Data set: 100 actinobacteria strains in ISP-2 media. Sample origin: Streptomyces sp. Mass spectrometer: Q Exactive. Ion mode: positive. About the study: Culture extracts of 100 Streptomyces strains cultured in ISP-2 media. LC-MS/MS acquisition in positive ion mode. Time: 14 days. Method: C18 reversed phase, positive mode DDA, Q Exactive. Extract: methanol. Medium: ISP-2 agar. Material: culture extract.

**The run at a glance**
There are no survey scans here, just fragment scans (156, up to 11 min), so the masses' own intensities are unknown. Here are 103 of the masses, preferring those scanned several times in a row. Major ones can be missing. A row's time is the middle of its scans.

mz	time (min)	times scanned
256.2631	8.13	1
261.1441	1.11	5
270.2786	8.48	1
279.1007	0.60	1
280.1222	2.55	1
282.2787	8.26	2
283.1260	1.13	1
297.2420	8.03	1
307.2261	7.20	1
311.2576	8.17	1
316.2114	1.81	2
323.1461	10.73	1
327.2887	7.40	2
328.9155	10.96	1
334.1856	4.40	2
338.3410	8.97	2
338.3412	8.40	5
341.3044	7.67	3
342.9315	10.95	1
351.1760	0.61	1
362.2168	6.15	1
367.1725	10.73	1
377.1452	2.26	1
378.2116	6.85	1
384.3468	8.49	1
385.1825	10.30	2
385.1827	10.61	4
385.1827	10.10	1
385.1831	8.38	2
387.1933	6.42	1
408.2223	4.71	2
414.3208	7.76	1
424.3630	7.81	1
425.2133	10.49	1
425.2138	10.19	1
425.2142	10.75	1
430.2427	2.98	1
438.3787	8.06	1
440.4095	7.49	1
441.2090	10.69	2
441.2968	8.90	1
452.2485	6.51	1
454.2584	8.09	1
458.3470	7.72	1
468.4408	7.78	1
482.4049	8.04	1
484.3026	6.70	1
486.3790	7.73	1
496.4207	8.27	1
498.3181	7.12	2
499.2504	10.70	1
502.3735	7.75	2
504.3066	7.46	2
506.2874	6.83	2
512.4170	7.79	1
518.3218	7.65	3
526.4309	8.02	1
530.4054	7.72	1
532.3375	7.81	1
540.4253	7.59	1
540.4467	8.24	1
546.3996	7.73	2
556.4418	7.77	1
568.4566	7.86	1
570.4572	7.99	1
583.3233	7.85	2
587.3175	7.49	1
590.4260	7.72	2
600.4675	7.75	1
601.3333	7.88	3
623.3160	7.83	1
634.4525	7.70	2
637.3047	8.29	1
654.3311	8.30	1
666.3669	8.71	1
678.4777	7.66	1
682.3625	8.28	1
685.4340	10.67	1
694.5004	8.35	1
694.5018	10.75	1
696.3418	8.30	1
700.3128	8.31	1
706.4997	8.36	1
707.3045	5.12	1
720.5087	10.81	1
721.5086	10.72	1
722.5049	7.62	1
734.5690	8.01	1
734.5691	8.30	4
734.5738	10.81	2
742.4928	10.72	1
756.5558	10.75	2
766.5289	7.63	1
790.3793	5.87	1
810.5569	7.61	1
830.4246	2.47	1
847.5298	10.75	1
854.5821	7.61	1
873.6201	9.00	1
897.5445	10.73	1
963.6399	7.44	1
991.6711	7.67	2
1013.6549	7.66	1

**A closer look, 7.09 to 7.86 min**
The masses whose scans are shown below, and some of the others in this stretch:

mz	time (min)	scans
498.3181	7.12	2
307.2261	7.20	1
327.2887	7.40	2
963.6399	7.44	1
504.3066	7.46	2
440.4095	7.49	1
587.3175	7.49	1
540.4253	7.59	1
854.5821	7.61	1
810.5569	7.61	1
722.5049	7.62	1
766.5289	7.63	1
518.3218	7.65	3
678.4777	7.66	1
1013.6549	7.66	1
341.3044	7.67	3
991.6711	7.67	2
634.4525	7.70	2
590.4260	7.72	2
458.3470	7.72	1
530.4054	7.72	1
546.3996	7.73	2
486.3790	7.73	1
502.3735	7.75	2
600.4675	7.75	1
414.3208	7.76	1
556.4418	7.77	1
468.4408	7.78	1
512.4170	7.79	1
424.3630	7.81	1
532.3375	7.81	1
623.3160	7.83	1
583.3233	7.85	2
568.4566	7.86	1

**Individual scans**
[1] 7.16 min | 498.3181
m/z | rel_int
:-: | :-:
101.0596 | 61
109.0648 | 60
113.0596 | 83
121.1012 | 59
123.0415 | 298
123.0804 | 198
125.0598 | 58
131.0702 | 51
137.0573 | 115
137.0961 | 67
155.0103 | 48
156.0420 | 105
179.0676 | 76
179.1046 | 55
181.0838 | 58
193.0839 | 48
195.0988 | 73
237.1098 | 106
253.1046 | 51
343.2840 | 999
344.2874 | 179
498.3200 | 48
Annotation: Ion formula probably C23H49NO8P+. A better scan would help confirm this.
Ranked candidates for C23H48NO8P [M+H]+: CCCCCCCCCCCCCCCCCC(=O)OCC(COP(=O)(O)OCCN)OO: 0.22; CCCCCCCCCCCCCCCCCC(=O)OC(COO)COP(=O)(O)OCCN: 0.12; other: 0.66
Annotated peaks: 101.0596: C5H9O2+; 109.0648: C7H9O+; 113.0596: C6H9O2+; 121.1012: C9H13+; 123.0804: C8H11O+; 125.0598: C7H9O2+; 131.0702: C6H11O3+; 137.0961: C9H13O+; 155.0103: C3H8O5P+; 156.0420: C3H11NO4P+; 343.2840: C20H39O4+; 498.3200: C23H49NO8P+ precursor

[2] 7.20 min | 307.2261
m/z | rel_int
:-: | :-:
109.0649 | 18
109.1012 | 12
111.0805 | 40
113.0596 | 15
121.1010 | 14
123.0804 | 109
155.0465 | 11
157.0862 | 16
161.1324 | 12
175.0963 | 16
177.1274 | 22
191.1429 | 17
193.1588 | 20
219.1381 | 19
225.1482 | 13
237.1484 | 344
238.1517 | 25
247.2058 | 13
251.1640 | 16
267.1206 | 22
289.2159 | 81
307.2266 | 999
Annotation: Ion formula C19H31O3+; adduct and structure open.
Annotated peaks: 109.0649: C7H9O+; 111.0805: C7H11O+; 113.0596: C6H9O2+; 121.1010: C9H13+; 123.0804: C8H11O+; 157.0862: C8H13O3+; 177.1274: C12H17O+; 191.1429: C13H19O+; 193.1588: C13H21O+; 219.1381: C14H19O2+; 237.1484: C14H21O3+; 251.1640: C15H23O3+; 289.2159: C19H29O2+; 307.2266: C19H31O3+ precursor

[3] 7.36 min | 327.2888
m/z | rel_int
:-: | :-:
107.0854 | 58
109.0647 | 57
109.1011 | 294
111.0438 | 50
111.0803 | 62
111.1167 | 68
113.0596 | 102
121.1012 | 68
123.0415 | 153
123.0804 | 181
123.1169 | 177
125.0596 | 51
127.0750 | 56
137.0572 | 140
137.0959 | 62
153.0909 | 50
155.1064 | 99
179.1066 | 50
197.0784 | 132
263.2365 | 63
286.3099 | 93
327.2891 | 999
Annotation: Ion formula probably C20H39O3+.
Annotated peaks: 107.0854: C8H11+; 109.0647: C7H9O+; 109.1011: C8H13+; 111.0438: C6H7O2+; 111.0803: C7H11O+; 111.1167: C8H15+; 113.0596: C6H9O2+; 121.1012: C9H13+; 123.0804: C8H11O+; 123.1169: C9H15+; 125.0596: C7H9O2+; 127.0750: C7H11O2+; 137.0959: C9H13O+; 153.0909: C9H13O2+; 155.1064: C9H15O2+; 263.2365: C18H31O+; 327.2891: C20H39O3+ precursor

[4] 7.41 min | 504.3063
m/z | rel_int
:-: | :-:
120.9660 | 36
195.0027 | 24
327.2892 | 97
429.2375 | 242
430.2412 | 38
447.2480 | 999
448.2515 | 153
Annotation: C23H48NNaO7P+; most likely C23H48NO7P as [M+Na]+. No structure assigned. Class: Glycerophospholipids.
Ranked candidates for C23H48NO7P [M+Na]+: CCCCCCCCCCCCCCCCC(=O)OCC(O)COP(=O)(O)OCCNC (in silico): 0.21; other: 0.79
Annotated peaks: 327.2892: C20H39O3+; 429.2375: C20H39NaO6P+; 447.2480: C20H41NaO7P+

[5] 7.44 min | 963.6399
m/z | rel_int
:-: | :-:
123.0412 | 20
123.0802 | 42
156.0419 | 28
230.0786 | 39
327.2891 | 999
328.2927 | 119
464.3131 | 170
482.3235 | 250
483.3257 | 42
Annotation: Elutes with scan 4, and the two masses fit one molecule, C23H48NO7P, as [M+Na]+ there and [2M+H]+ here. So this ion is probably C46H97N2O14P2+.
Annotated peaks: 123.0802: C8H11O+; 327.2891: C20H39O3+; 464.3131: C23H47NO6P+; 482.3235: C23H49NO7P+

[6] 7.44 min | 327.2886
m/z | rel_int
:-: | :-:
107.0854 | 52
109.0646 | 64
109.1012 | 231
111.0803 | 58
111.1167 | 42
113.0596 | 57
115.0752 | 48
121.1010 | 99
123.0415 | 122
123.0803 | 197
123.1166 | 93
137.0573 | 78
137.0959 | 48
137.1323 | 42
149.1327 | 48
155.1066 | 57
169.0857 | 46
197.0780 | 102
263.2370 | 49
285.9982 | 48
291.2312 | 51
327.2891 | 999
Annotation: Ion formula probably C20H39O3+.
Annotated peaks: 107.0854: C8H11+; 109.0646: C7H9O+; 109.1012: C8H13+; 111.0803: C7H11O+; 111.1167: C8H15+; 113.0596: C6H9O2+; 115.0752: C6H11O2+; 121.1010: C9H13+; 123.0803: C8H11O+; 123.1166: C9H15+; 137.0959: C9H13O+; 137.1323: C10H17+; 149.1327: C11H17+; 155.1066: C9H15O2+; 263.2370: C18H31O+; 327.2891: C20H39O3+ precursor

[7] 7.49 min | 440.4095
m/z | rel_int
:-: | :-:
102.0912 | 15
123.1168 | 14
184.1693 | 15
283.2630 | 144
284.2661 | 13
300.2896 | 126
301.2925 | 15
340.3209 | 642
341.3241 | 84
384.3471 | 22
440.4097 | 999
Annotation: C27H54NO3+; most likely C27H53NO3 as [M+H]+. No structure assigned.
Ranked candidates for C27H53NO3 [M+H]+: CCCCCCCCCCCCCCCC(=O)OCCN1C(C)(C)CC(O)CC1(C)C (in silico): 0.20; other: 0.80
Annotated peaks: 283.2630: C18H35O2+; 300.2896: C18H38NO2+; 340.3209: C21H42NO2+; 440.4097: C27H54NO3+ precursor

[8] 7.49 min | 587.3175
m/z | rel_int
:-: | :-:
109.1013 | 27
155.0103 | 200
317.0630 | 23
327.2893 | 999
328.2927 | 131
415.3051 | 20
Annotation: A weak lead: LPI 17:0, C26H51O12P, [M+H]+.
Annotated peaks: 155.0103: C3H8O5P+; 327.2893: C20H39O3+

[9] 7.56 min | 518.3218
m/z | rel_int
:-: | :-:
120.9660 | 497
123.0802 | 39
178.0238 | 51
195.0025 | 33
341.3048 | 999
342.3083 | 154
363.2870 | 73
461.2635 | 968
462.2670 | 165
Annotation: C24H50NNaO7P+; most likely C24H50NO7P as [M+Na]+. No structure assigned. Class: Glycerophospholipids.
Annotated peaks: 178.0238: C3H10NNaO4P+; 341.3048: C21H41O3+; 363.2870: C21H40NaO3+; 461.2635: C21H43NaO7P+

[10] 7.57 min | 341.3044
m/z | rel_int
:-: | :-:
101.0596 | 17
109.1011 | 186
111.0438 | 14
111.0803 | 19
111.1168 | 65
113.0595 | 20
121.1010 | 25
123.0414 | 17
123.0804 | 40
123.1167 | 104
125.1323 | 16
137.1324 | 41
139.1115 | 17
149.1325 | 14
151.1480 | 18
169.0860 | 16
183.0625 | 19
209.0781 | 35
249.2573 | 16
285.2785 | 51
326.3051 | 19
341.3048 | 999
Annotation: Ion formula C21H41O3+; adduct and structure open.
Annotated peaks: 101.0596: C5H9O2+; 109.1011: C8H13+; 111.0438: C6H7O2+; 111.0803: C7H11O+; 111.1168: C8H15+; 113.0595: C6H9O2+; 121.1010: C9H13+; 123.0804: C8H11O+; 123.1167: C9H15+; 125.1323: C9H17+; 137.1324: C10H17+; 139.1115: C9H15O+; 149.1325: C11H17+; 151.1480: C11H19+; 249.2573: C18H33+; 285.2785: C18H37O2+; 341.3048: C21H41O3+ precursor

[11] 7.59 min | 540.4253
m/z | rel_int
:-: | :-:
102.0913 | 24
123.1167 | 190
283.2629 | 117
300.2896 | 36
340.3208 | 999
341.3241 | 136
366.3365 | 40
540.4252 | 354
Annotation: C31H58NO6+; most likely C31H57NO6 as [M+H]+. No structure assigned. Class: Fatty Acyls.
Ranked candidates for C31H57NO6 [M+H]+: CCCCCCCCCCCCCCCC(=O)OCCN1C(C)(C)CC(OC(=O)CCC(=O)O)CC1(C)C (in silico): 0.23; other: 0.77
Annotated peaks: 123.1167: C9H15+; 283.2629: C18H35O2+; 340.3208: C21H42NO2+; 540.4252: C31H58NO6+ precursor

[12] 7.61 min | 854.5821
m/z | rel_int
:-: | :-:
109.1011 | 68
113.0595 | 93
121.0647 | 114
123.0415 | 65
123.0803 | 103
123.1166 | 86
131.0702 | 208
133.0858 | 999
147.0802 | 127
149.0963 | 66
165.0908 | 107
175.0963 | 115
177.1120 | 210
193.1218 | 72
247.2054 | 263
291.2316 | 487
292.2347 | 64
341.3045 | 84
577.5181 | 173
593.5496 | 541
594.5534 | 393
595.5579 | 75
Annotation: [M+NH4]+ of C43H80O15; best candidate, uncertain: CCCCCCCCCc1ccc(OCCOCCOCCOCCOCCOCCOCCOCCOCCOCCOCCOCCOCCOCCO)cc1.
Ranked candidates for C43H80O15 [M+NH4]+: CCCCCCCCCc1ccc(OCCOCCOCCOCCOCCOCCOCCOCCOCCOCCOCCOCCOCCOCCO)cc1: 0.70; other: 0.30
Annotated peaks: 109.1011: C8H13+; 113.0595: C6H9O2+; 121.0647: C8H9O+; 123.0803: C8H11O+; 123.1166: C9H15+; 131.0702: C6H11O3+; 133.0858: C6H13O3+; 147.0802: C10H11O+; 149.0963: C10H13O+; 165.0908: C10H13O2+; 175.0963: C8H15O4+; 177.1120: C8H17O4+; 193.1218: C12H17O2+; 247.2054: C17H27O+; 291.2316: C19H31O2+; 341.3045: C21H41O3+; 577.5181: C37H69O4+; 593.5496: C38H73O4+

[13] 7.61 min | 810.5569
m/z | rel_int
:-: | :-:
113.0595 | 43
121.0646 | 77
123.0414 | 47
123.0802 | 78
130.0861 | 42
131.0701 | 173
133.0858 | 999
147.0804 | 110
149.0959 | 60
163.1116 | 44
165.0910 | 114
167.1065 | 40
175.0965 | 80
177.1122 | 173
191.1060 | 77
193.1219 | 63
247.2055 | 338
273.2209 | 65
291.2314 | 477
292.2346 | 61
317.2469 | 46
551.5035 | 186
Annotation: [M+NH4]+ of C41H76O14; a weak lead is CCCCCCCCCc1ccc(OCCOCCOCCOCCOCCOCCOCCOCCOCCOCCOCCOCCOCCO)cc1 or something close to it. Class: Phenol ethers.
Ranked candidates for C41H76O14 [M+NH4]+: CCCCCCCCCc1ccc(OCCOCCOCCOCCOCCOCCOCCOCCOCCOCCOCCOCCOCCO)cc1: 0.38; CCC(C)CCC(CC)c1ccc(OCCOCCOCCOCCOCCOCCOCCOCCOCCOCCOCCOCCOCCO)cc1: 0.06; CCCCCCC(C)(C)c1ccc(OCCOCCOCCOCCOCCOCCOCCOCCOCCOCCOCCOCCOCCO)cc1: 0.05; CCCCCC(C)(CC)c1ccc(OCCOCCOCCOCCOCCOCCOCCOCCOCCOCCOCCOCCOCCO)cc1: 0.04; other: 0.47
Annotated peaks: 113.0595: C6H9O2+; 121.0646: C8H9O+; 123.0802: C8H11O+; 131.0701: C6H11O3+; 133.0858: C6H13O3+; 147.0804: C10H11O+; 149.0959: C10H13O+; 163.1116: C11H15O+; 165.0910: C10H13O2+; 167.1065: C10H15O2+; 175.0965: C8H15O4+; 177.1122: C8H17O4+; 191.1060: C12H15O2+; 193.1219: C12H17O2+; 247.2055: C17H27O+; 273.2209: C19H29O+; 291.2314: C19H31O2+; 317.2469: C21H33O2+; 551.5035: C35H67O4+

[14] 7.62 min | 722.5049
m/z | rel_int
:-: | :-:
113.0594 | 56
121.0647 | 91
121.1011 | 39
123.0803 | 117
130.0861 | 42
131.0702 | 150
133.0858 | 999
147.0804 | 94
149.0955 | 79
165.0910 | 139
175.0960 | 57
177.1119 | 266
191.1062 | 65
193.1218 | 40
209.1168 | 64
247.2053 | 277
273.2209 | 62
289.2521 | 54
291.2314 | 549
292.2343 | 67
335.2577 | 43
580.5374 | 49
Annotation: [M+NH4]+ of C37H68O12; a weak lead is CCCCCCCCCc1ccc(OCCOCCOCCOCCOCCOCCOCCOCCOCCOCCOCCO)cc1 or something close to it. Class: Phenol ethers.
Ranked candidates for C37H68O12 [M+NH4]+: CCCCCCCCCc1ccc(OCCOCCOCCOCCOCCOCCOCCOCCOCCOCCOCCO)cc1: 0.39; CCCCCCC(C)(C)c1ccc(OCCOCCOCCOCCOCCOCCOCCOCCOCCOCCOCCO)cc1: 0.05; CCC(C)CCC(CC)c1ccc(OCCOCCOCCOCCOCCOCCOCCOCCOCCOCCOCCO)cc1: 0.05; CCCCCC(C)(CC)c1ccc(OCCOCCOCCOCCOCCOCCOCCOCCOCCOCCOCCO)cc1: 0.04; other: 0.47
Annotated peaks: 113.0594: C6H9O2+; 121.0647: C8H9O+; 123.0803: C8H11O+; 131.0702: C6H11O3+; 133.0858: C6H13O3+; 147.0804: C10H11O+; 149.0955: C10H13O+; 165.0910: C10H13O2+; 175.0960: C8H15O4+; 177.1119: C8H17O4+; 191.1062: C12H15O2+; 209.1168: C12H17O3+; 247.2053: C17H27O+; 273.2209: C19H29O+; 289.2521: C20H33O+; 291.2314: C19H31O2+; 335.2577: C21H35O3+

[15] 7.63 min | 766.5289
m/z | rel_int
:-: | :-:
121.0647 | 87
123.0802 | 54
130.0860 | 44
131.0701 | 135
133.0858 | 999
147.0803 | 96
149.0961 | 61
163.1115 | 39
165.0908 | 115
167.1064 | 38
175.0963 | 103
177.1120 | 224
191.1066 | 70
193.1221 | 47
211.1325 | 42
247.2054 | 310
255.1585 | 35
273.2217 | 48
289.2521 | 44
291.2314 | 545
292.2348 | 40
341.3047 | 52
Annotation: [M+NH4]+ of C39H72O13; a weak lead is CCCCCCCCCc1ccc(OCCOCCOCCOCCOCCOCCOCCOCCOCCOCCOCCOCCO)cc1 or something close to it. Class: Phenol ethers.
Ranked candidates for C39H72O13 [M+NH4]+: CCCCCCCCCc1ccc(OCCOCCOCCOCCOCCOCCOCCOCCOCCOCCOCCOCCO)cc1: 0.36; CCC(C)CCC(CC)c1ccc(OCCOCCOCCOCCOCCOCCOCCOCCOCCOCCOCCOCCO)cc1: 0.04; CCCCCCC(C)(C)c1ccc(OCCOCCOCCOCCOCCOCCOCCOCCOCCOCCOCCOCCO)cc1: 0.03; other: 0.57
Annotated peaks: 121.0647: C8H9O+; 123.0802: C8H11O+; 131.0701: C6H11O3+; 133.0858: C6H13O3+; 147.0803: C10H11O+; 149.0961: C10H13O+; 165.0908: C10H13O2+; 175.0963: C8H15O4+; 177.1120: C8H17O4+; 191.1066: C12H15O2+; 193.1221: C12H17O2+; 211.1325: C12H19O3+; 247.2054: C17H27O+; 273.2217: C19H29O+; 289.2521: C20H33O+; 291.2314: C19H31O2+; 341.3047: C21H41O3+

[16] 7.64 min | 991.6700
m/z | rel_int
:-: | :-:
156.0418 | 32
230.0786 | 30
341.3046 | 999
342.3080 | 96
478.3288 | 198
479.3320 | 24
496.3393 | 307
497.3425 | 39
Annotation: Comes out with scan 9, and together they fit one molecule, C24H50NO7P, as [M+Na]+ there and [2M+H]+ here. A weak lead: LPE 19:0, C24H50NO7P, [2M+H]+. This ion alone may not settle the call.
Annotated peaks: 341.3046: C21H41O3+; 478.3288: C24H49NO6P+; 496.3393: C24H51NO7P+

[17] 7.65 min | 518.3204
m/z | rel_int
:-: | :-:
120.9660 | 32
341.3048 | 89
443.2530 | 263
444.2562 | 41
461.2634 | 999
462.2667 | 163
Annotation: Appears at about the same time as scan 16, and together they fit one molecule, C24H50NO7P, as [2M+H]+ there and [M+Na]+ here. The ion is then C24H50NNaO7P+.
Annotated peaks: 341.3048: C21H41O3+; 443.2530: C21H41NaO6P+; 461.2634: C21H43NaO7P+

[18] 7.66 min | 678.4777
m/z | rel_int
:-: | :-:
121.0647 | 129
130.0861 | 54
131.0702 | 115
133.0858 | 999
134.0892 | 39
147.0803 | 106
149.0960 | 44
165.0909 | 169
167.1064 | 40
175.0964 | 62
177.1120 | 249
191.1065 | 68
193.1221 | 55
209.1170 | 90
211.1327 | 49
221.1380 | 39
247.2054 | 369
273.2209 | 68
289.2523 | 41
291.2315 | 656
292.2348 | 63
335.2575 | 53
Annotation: Ion formula C35H68NO11+; adduct and structure open. Class: Phenol ethers.
Annotated peaks: 121.0647: C8H9O+; 131.0702: C6H11O3+; 133.0858: C6H13O3+; 147.0803: C10H11O+; 149.0960: C10H13O+; 165.0909: C10H13O2+; 167.1064: C10H15O2+; 175.0964: C8H15O4+; 177.1120: C8H17O4+; 191.1065: C12H15O2+; 193.1221: C12H17O2+; 209.1170: C12H17O3+; 211.1327: C12H19O3+; 247.2054: C17H27O+; 273.2209: C19H29O+; 289.2523: C20H33O+; 291.2315: C19H31O2+; 335.2575: C21H35O3+

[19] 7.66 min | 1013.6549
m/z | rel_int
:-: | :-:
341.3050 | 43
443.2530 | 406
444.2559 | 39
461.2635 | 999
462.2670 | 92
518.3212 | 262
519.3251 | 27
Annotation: Elutes with scan 16, and the two masses fit one molecule, C24H50NO7P, as [2M+H]+ there and [2M+Na]+ here. Probably PE O-19:0, C24H50NO7P, as [2M+Na]+. This ion alone may not settle the call.

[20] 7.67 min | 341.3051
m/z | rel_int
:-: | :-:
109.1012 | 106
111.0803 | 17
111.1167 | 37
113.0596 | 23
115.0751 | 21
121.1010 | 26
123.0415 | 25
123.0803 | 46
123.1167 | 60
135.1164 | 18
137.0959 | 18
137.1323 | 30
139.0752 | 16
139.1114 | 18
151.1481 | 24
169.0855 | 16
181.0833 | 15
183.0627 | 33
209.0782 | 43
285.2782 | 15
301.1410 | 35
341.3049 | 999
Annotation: Ion formula probably C21H41O3+.
Annotated peaks: 109.1012: C8H13+; 111.0803: C7H11O+; 111.1167: C8H15+; 113.0596: C6H9O2+; 115.0751: C6H11O2+; 121.1010: C9H13+; 123.0803: C8H11O+; 123.1167: C9H15+; 135.1164: C10H15+; 137.0959: C9H13O+; 137.1323: C10H17+; 139.0752: C8H11O2+; 139.1114: C9H15O+; 151.1481: C11H19+; 285.2782: C18H37O2+; 341.3049: C21H41O3+ precursor

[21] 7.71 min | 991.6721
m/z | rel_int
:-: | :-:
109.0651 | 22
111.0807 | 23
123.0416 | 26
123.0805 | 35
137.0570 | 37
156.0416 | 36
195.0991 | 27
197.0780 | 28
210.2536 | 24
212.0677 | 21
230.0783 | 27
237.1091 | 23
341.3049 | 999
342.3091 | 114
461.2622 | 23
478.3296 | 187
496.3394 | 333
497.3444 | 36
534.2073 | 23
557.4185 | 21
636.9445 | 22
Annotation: Elutes with scan 19, and the two masses fit one molecule, C24H50NO7P, as [2M+Na]+ there and [2M+H]+ here. A weak lead: LPE 19:0, C24H50NO7P, [2M+H]+. This ion alone may not settle the call.
Annotated peaks: 341.3049: C21H41O3+

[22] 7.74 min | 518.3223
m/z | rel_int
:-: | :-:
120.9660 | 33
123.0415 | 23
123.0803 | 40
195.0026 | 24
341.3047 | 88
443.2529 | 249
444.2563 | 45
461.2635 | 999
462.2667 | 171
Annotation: Comes out with scan 19, and together they fit one molecule, C24H50NO7P, as [2M+Na]+ there and [M+Na]+ here. The ion is then C24H50NNaO7P+.
Annotated peaks: 341.3047: C21H41O3+; 443.2529: C21H41NaO6P+; 461.2635: C21H43NaO7P+

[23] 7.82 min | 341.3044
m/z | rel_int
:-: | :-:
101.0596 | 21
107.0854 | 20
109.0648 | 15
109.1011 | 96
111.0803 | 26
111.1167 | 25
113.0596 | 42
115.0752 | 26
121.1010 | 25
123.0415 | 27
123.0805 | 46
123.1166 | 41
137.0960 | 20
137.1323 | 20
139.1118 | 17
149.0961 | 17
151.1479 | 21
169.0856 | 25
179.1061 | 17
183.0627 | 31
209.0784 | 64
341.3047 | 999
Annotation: Ion formula probably C21H41O3+. Possibly formed in the source.
Annotated peaks: 101.0596: C5H9O2+; 107.0854: C8H11+; 109.0648: C7H9O+; 109.1011: C8H13+; 111.0803: C7H11O+; 111.1167: C8H15+; 113.0596: C6H9O2+; 115.0752: C6H11O2+; 121.1010: C9H13+; 123.0805: C8H11O+; 123.1166: C9H15+; 137.0960: C9H13O+; 137.1323: C10H17+; 139.1118: C9H15O+; 149.0961: C10H13O+; 151.1479: C11H19+; 341.3047: C21H41O3+ precursor

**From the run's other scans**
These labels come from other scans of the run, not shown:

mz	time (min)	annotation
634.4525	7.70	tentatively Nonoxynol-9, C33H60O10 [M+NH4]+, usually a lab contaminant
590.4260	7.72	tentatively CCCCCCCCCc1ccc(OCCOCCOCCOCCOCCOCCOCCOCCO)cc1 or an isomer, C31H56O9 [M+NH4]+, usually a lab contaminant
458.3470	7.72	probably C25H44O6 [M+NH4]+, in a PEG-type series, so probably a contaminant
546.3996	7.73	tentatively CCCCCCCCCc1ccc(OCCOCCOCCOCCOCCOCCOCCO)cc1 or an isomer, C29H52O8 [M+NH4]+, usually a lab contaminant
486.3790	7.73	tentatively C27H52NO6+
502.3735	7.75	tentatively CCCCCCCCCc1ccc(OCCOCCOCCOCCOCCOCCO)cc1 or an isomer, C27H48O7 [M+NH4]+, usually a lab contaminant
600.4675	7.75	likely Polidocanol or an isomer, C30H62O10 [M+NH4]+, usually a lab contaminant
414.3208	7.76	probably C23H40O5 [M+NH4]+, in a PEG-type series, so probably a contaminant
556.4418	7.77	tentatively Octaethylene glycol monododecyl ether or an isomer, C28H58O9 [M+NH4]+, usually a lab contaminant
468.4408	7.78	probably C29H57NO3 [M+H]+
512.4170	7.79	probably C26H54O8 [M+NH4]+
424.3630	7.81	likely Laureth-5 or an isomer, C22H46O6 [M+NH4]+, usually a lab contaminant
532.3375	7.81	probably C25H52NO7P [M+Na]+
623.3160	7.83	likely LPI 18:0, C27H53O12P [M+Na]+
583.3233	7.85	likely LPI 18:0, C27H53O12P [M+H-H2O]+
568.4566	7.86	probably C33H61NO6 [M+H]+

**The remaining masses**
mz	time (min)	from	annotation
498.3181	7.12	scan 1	tentatively C23H49NO8P+
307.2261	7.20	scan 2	C19H31O3+
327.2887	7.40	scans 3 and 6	tentatively C20H39O3+
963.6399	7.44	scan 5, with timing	probably [2M+H]+ of the molecule that gives 504.3066 (C23H48NO7P)
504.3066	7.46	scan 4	probably C23H48NO7P [M+Na]+
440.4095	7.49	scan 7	probably C27H53NO3 [M+H]+
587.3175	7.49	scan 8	tentatively LPI 17:0, C26H51O12P [M+H]+
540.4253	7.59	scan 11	probably C31H57NO6 [M+H]+
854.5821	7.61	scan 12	tentatively CCCCCCCCCc1ccc(OCCOCCOCCOCCOCCOCCOCCOCCOCCOCCOCCOCCOCCOCCO)cc1, C43H80O15 [M+NH4]+, usually a lab contaminant
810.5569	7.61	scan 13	tentatively CCCCCCCCCc1ccc(OCCOCCOCCOCCOCCOCCOCCOCCOCCOCCOCCOCCOCCO)cc1 or an isomer, C41H76O14 [M+NH4]+, usually a lab contaminant
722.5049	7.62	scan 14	tentatively CCCCCCCCCc1ccc(OCCOCCOCCOCCOCCOCCOCCOCCOCCOCCOCCO)cc1 or an isomer, C37H68O12 [M+NH4]+, usually a lab contaminant
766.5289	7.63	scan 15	tentatively CCCCCCCCCc1ccc(OCCOCCOCCOCCOCCOCCOCCOCCOCCOCCOCCOCCO)cc1 or an isomer, C39H72O13 [M+NH4]+, usually a lab contaminant
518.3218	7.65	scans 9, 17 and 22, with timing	probably [M+Na]+ of the molecule that gives 1013.6549 (likely PE O-19:0)
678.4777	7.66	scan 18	C35H68NO11+, in a PEG-type series, so probably a contaminant
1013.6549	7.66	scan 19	likely PE O-19:0, C24H50NO7P [2M+Na]+
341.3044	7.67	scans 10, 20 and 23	C21H41O3+
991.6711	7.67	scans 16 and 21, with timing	probably [2M+H]+ of the molecule that gives 1013.6549 (likely PE O-19:0)
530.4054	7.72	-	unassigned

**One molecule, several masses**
- At 7.46 min, 2 masses probably come from one molecule, C23H48NO7P: 504.3066 [M+Na]+ and 963.6399 [2M+H]+.
- At 7.66 min, 3 masses probably come from one molecule, likely PE O-19:0 (C24H50NO7P): 1013.6549 [2M+Na]+, 518.3218 [M+Na]+ and 991.6711 [2M+H]+.